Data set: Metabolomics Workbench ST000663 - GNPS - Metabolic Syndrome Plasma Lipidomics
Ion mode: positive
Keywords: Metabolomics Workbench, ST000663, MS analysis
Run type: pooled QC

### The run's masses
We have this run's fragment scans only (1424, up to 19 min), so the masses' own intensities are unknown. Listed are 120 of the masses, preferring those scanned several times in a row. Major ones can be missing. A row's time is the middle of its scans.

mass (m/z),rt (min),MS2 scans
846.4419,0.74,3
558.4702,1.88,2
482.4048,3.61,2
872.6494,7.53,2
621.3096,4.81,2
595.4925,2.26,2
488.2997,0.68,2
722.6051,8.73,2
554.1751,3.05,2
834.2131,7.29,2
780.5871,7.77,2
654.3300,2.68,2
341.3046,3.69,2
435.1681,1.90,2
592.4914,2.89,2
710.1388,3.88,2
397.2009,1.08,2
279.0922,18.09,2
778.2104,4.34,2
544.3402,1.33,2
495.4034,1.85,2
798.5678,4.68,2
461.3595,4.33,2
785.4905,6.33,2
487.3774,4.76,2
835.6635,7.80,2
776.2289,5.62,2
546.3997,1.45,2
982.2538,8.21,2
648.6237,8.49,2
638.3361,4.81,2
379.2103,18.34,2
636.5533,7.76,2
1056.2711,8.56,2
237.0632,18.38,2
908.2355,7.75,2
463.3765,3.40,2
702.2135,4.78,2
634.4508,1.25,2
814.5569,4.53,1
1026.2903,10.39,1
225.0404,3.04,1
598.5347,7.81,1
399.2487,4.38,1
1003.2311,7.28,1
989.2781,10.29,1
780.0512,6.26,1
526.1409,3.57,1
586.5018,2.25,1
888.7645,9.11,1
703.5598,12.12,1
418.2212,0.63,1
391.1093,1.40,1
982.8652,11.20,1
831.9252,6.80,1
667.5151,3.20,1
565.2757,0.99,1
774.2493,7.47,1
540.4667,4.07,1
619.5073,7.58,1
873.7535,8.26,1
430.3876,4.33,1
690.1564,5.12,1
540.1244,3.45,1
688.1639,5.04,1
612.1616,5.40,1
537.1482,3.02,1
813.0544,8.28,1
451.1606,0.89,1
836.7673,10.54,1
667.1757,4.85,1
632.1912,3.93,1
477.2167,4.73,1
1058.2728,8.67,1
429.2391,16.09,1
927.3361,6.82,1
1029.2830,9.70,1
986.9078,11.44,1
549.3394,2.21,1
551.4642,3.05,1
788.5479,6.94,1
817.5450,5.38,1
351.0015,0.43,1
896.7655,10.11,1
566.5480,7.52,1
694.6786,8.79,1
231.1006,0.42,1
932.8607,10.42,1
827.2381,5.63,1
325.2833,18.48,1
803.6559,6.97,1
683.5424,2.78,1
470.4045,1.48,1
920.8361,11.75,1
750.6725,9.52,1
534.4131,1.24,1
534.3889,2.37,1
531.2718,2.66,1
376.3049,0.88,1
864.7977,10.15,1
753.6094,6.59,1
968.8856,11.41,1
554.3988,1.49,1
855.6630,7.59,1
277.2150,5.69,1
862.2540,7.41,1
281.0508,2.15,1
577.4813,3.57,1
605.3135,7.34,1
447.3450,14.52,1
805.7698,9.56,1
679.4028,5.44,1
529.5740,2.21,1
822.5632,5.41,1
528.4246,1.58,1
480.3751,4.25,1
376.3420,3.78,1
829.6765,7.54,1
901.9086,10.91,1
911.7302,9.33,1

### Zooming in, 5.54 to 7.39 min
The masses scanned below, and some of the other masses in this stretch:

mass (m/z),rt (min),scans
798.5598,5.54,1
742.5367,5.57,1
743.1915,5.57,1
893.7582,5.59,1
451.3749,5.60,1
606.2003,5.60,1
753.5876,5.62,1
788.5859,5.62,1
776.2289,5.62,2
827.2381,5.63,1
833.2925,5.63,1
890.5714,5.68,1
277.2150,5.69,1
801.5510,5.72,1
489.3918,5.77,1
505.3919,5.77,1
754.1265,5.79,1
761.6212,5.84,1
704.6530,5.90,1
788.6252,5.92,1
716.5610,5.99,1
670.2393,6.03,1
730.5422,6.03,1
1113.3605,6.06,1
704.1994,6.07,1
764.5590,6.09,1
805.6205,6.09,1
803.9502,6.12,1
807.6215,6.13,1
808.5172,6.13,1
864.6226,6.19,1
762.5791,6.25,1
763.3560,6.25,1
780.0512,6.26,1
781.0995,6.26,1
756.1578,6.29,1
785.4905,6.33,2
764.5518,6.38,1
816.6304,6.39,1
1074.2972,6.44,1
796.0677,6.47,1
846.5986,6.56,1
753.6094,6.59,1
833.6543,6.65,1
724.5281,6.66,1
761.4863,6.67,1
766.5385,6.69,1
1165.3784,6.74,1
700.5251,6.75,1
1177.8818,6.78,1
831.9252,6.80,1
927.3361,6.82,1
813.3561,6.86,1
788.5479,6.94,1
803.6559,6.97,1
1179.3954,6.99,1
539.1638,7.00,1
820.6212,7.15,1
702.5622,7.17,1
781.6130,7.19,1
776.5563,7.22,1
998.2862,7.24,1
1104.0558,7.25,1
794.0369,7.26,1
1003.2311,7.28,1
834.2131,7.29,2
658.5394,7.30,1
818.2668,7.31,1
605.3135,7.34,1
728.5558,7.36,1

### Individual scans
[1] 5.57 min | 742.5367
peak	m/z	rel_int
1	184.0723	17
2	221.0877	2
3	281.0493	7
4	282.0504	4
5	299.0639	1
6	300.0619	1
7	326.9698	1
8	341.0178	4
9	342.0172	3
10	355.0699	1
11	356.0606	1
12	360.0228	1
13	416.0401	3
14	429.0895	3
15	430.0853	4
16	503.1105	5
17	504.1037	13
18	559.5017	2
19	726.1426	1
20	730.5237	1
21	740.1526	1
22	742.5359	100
Tentative composition C41H77NO8P+.

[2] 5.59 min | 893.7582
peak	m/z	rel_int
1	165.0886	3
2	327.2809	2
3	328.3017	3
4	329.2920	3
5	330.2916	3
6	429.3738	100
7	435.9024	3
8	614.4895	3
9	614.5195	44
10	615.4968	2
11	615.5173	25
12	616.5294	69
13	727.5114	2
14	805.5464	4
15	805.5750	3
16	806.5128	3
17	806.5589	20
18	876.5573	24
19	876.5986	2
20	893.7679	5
Tentative composition C58H101O6+. This ion alone may not settle the call. Much of the strong signal is not assigned to this ion.

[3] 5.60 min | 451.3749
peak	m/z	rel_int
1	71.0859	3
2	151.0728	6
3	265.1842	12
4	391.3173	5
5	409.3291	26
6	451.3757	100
Mass differences fit C3H6 to 409.3291. Fragments with one fitting formula: 71.0859 C5H11+.

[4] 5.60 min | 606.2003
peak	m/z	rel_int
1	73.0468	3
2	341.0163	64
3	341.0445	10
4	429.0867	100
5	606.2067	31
Reads as siloxane background ion. Confidence 0.95.

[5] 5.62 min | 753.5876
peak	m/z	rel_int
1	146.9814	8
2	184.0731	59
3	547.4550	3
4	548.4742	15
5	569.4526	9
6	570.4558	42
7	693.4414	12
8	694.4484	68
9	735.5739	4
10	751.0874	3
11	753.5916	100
Tentative composition C43H82N2O6P+. Confidence 0.82.
Annotated peaks: m/z 184.0731 C5H15NO4P+; m/z 753.5916 C43H82N2O6P+ (precursor)

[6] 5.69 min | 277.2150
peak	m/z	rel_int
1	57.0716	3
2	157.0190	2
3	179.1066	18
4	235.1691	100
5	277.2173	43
C18H29O2+; most likely C18H28O2 as [M+H]+. No structure assigned. Confidence 0.97.
Annotated peaks: m/z 179.1066 C11H15O2+ (loss of C7H14); m/z 235.1691 C15H23O2+ (loss of C3H6); m/z 277.2173 C18H29O2+ (precursor)

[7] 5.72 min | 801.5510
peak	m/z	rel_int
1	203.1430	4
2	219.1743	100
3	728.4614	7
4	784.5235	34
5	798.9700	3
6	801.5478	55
Tentatively Irganox 3114, CC(C)(C)c1cc(Cn2c(=O)n(Cc3cc(C(C)(C)C)c(O)c(C(C)(C)C)c3)c(=O)n(Cc3cc(C(C)(C)C)c(O)c(C(C)(C)C)c3)c2=O)cc(C(C)(C)C)c1O (C48H69N3O6, [M+NH4]+). Confidence 0.66. Likely class: Benzene and substituted derivatives.
Candidates for C48H69N3O6 [M+NH4]+, with the chance of each: Irganox 3114, CC(C)(C)c1cc(Cn2c(=O)n(Cc3cc(C(C)(C)C)c(O)c(C(C)(C)C)c3)c(=O)n(Cc3cc(C(C)(C)C)c(O)c(C(C)(C)C)c3)c2=O)cc(C(C)(C)C)c1O 66%; something else 34%
Annotated peaks: m/z 203.1430 C14H19O+; m/z 219.1743 C15H23O+; m/z 728.4614 C44H62N3O6+ (loss of C4H11N); m/z 784.5235 C48H70N3O6+ (loss of NH3); m/z 801.5478 C48H73N4O6+ (precursor)

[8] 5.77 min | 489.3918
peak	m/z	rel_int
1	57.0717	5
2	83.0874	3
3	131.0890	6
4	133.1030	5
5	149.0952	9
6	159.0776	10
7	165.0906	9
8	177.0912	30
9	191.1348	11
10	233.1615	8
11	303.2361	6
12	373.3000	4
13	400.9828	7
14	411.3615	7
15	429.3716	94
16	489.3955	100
Tentative composition C31H53O4+. This scan alone may not settle the call. Confidence 0.71.
Annotated peaks: m/z 149.0952 C10H13O+; m/z 165.0906 C10H13O2+; m/z 177.0912 C11H13O2+; m/z 411.3615 C29H47O+ (loss of C2H6O3); m/z 429.3716 C29H49O2+ (loss of C2H4O2); m/z 489.3955 C31H53O4+ (precursor)

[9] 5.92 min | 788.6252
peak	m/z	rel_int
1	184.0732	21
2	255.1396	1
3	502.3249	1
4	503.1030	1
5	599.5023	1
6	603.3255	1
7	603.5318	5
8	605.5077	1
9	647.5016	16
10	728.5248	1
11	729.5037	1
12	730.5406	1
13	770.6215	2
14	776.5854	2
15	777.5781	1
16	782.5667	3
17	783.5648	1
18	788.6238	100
Probably SM 38:3;O3, C43H83N2O7P, as [M+NH4]+. This scan alone may not settle the call. Confidence 0.72.
Annotated peaks: m/z 647.5016 C36H72O7P+ (loss of C7H15N3); m/z 770.6215 C43H85N3O6P+ (loss of H2O); m/z 788.6238 C43H87N3O7P+ (precursor)

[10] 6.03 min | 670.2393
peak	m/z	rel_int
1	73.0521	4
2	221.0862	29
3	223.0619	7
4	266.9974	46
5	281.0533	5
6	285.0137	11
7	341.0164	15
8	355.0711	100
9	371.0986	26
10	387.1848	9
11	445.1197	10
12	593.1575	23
Reads as siloxane background ion. Confidence 0.95.

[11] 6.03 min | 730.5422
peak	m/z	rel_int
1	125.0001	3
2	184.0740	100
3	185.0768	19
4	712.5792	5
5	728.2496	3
Tentative composition C40H77NO8P+. Confidence 0.77. Likely class: Glycerophospholipids.
Annotated peaks: m/z 184.0740 C5H15NO4P+

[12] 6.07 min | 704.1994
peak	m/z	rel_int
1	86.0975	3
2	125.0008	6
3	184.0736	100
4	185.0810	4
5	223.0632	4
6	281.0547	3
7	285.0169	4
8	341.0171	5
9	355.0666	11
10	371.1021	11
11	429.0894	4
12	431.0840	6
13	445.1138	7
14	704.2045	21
Ranked ion formulas (unconfirmed): C27H39NNaO19+, score 0.15.

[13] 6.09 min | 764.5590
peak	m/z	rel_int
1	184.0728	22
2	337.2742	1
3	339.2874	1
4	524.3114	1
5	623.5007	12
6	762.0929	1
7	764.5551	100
ether phosphatidylcholine; PC O-36:6; C44H78NO7P; [M+H]+.
Annotated peaks: m/z 184.0728 C5H15NO4P+; m/z 764.5551 C44H79NO7P+ (precursor)

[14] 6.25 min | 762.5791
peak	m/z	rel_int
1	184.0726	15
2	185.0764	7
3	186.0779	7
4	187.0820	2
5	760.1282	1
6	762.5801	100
Tentative composition C43H82NNaO6P+. This ion alone may not settle the call. Confidence 0.76.

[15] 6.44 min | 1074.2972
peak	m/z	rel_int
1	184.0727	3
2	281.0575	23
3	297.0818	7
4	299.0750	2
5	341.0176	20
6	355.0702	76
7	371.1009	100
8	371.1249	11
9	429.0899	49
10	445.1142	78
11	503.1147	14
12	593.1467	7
Reads as siloxane background ion. Confidence 0.95.

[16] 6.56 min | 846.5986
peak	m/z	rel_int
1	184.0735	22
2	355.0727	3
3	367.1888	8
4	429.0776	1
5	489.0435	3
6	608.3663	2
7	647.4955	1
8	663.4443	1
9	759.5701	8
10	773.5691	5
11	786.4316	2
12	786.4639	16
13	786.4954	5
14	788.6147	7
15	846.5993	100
Tentative composition C49H85NO8P+. Confidence 0.73.
Annotated peaks: m/z 184.0735 C5H15NO4P+; m/z 355.0727 C19H16O5P+; m/z 759.5701 C46H80O6P+ (loss of C3H5NO2); m/z 773.5691 C46H80NO6P+•; m/z 846.5993 C49H85NO8P+ (precursor)

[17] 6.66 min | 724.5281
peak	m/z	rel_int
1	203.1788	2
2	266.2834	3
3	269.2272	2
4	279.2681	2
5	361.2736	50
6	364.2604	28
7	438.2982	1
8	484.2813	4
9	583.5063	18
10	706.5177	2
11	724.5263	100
A weak lead: PE O-36:5, C41H74NO7P, [M+H]+. Confidence 0.59.
Annotated peaks: m/z 203.1788 C15H23+; m/z 266.2834 C18H36N+; m/z 279.2681 C19H35O+; m/z 361.2736 C23H37O3+; m/z 364.2604 C18H39NO4P+; m/z 484.2813 C25H43NO6P+; m/z 583.5063 C39H67O3+ (loss of C2H8NO4P); m/z 706.5177 C41H73NO6P+ (loss of H2O); m/z 724.5263 C41H75NO7P+ (precursor)

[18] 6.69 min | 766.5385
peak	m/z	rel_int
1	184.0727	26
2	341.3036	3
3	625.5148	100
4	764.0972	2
The ion is C43H77NO8P+.

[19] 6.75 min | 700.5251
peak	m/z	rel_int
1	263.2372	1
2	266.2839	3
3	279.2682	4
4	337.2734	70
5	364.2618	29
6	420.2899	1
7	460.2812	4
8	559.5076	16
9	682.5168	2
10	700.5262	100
A weak lead: PE O-34:3, C39H74NO7P, [M+H]+. Confidence 0.58.
Annotated peaks: m/z 266.2839 C18H36N+; m/z 279.2682 C19H35O+; m/z 337.2734 C21H37O3+; m/z 460.2812 C23H43NO6P+; m/z 559.5076 C37H67O3+ (loss of C2H8NO4P); m/z 700.5262 C39H75NO7P+ (precursor)

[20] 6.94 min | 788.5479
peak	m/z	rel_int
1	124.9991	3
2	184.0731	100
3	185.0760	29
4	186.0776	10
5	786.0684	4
[M+H]+ of PS 36:2, C42H78NO10P. Confidence 0.93.
Annotated peaks: m/z 184.0731 C5H15NO4P+

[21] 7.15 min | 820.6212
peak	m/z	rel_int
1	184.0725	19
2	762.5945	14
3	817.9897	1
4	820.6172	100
C48H87NO7P+; most likely C48H86NO7P as [M+H]+. No structure assigned. Confidence 0.83. Likely class: Glycerophospholipids.
Annotated peaks: m/z 184.0725 C5H15NO4P+; m/z 762.5945 C46H83O6P+•; m/z 820.6172 C48H87NO7P+ (precursor)

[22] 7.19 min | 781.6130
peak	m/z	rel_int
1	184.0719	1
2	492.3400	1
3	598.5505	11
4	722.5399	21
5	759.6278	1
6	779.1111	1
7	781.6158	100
Tentative composition C43H87N2NaO6P+. This scan alone may not settle the call.

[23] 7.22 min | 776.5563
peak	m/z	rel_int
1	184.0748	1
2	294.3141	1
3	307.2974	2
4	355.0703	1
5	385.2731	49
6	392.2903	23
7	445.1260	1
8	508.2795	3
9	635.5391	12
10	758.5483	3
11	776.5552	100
A weak lead: PE O-40:7, C45H78NO7P, [M+H]+. Confidence 0.51.
Annotated peaks: m/z 392.2903 C20H43NO4P+; m/z 508.2795 C27H43NO6P+; m/z 758.5483 C45H77NO6P+ (loss of H2O); m/z 776.5552 C45H79NO7P+ (precursor)

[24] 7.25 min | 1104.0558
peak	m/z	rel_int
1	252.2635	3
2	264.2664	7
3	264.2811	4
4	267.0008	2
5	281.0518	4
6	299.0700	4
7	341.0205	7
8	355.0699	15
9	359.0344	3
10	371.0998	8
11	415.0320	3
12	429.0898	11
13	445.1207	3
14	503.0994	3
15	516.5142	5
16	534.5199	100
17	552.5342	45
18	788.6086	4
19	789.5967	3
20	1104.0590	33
Tentative composition C70H139N2O6+. This scan alone may not settle the call. Much of the strong signal is not assigned to this ion.

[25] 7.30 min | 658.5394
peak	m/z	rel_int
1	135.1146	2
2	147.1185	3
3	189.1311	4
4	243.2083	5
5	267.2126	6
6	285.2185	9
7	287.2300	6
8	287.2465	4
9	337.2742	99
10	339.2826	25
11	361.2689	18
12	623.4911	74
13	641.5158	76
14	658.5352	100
Mass differences fit NH3 to 641.5158. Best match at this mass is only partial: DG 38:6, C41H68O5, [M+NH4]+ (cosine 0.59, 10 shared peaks).

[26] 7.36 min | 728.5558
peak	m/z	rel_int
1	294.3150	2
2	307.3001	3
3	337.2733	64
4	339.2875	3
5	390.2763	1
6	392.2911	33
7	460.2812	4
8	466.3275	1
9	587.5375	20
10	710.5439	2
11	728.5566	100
A weak lead: PE O-36:3, C41H78NO7P, [M+H]+. Confidence 0.52.
Annotated peaks: m/z 307.3001 C21H39O+; m/z 337.2733 C21H37O3+; m/z 339.2875 C21H39O3+; m/z 392.2911 C20H43NO4P+; m/z 460.2812 C23H43NO6P+; m/z 587.5375 C39H71O3+ (loss of C2H8NO4P); m/z 728.5566 C41H79NO7P+ (precursor)

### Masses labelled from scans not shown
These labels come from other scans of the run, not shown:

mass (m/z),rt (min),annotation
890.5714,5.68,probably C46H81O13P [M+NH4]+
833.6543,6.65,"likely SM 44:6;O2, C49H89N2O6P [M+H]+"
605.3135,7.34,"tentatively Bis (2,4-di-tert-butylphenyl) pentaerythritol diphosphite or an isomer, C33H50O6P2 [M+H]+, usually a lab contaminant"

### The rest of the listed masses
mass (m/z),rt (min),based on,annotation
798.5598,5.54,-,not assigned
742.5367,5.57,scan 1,tentatively C41H77NO8P+
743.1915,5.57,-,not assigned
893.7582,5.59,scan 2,tentatively C58H101O6+ (the spectrum may be mixed)
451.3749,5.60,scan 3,not assigned
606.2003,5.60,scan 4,probably a siloxane background ion
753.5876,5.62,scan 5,tentatively C43H82N2O6P+
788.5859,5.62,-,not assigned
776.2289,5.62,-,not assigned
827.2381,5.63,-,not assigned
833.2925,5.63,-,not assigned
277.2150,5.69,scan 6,probably C18H28O2 [M+H]+
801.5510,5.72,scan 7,"tentatively Irganox 3114, C48H69N3O6 [M+NH4]+, usually a lab contaminant"
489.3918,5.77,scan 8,tentatively C31H53O4+
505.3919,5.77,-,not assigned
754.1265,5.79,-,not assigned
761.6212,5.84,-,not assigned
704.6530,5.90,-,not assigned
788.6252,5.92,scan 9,"likely SM 38:3;O3, C43H83N2O7P [M+NH4]+"
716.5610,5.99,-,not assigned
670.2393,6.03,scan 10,probably a siloxane background ion
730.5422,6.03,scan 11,tentatively C40H77NO8P+
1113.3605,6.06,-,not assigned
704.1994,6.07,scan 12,not assigned
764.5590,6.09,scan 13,"PC O-36:6, C44H78NO7P [M+H]+"
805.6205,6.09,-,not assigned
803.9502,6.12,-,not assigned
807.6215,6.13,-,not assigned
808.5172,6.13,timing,probably [M+2Na-H]+ of the molecule that gives 764.5590 (PC O-36:6)
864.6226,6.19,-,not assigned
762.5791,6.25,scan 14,tentatively C43H82NNaO6P+
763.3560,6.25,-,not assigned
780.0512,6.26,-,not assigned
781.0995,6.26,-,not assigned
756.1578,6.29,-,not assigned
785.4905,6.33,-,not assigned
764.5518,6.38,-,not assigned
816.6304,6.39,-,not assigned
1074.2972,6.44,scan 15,probably a siloxane background ion
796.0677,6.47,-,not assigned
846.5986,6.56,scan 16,tentatively C49H85NO8P+
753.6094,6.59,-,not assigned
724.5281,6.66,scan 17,"tentatively PE O-36:5, C41H74NO7P [M+H]+"
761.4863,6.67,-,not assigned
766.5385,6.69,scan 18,probably C43H77NO8P+
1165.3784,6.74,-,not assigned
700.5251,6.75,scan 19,"tentatively PE O-34:3, C39H74NO7P [M+H]+"
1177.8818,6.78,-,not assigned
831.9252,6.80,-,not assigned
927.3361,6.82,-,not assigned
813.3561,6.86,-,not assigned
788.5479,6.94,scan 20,"PS 36:2, C42H78NO10P [M+H]+"
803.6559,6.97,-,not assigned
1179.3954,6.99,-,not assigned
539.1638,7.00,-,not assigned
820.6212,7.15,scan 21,probably C48H86NO7P [M+H]+
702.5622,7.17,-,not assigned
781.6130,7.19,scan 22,tentatively C43H87N2NaO6P+
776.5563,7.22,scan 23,"tentatively PE O-40:7, C45H78NO7P [M+H]+"
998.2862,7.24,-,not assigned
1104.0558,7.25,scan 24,tentatively C70H139N2O6+ (the spectrum may be mixed)
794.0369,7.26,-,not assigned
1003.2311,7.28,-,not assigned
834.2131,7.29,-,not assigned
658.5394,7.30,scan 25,not assigned
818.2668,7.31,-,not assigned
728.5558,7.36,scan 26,"tentatively PE O-36:3, C41H78NO7P [M+H]+"

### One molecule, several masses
- At 6.09 min, 2 masses probably come from one molecule, PC O-36:6 (C44H78NO7P): 764.5590 [M+H]+ and 808.5172 [M+2Na-H]+.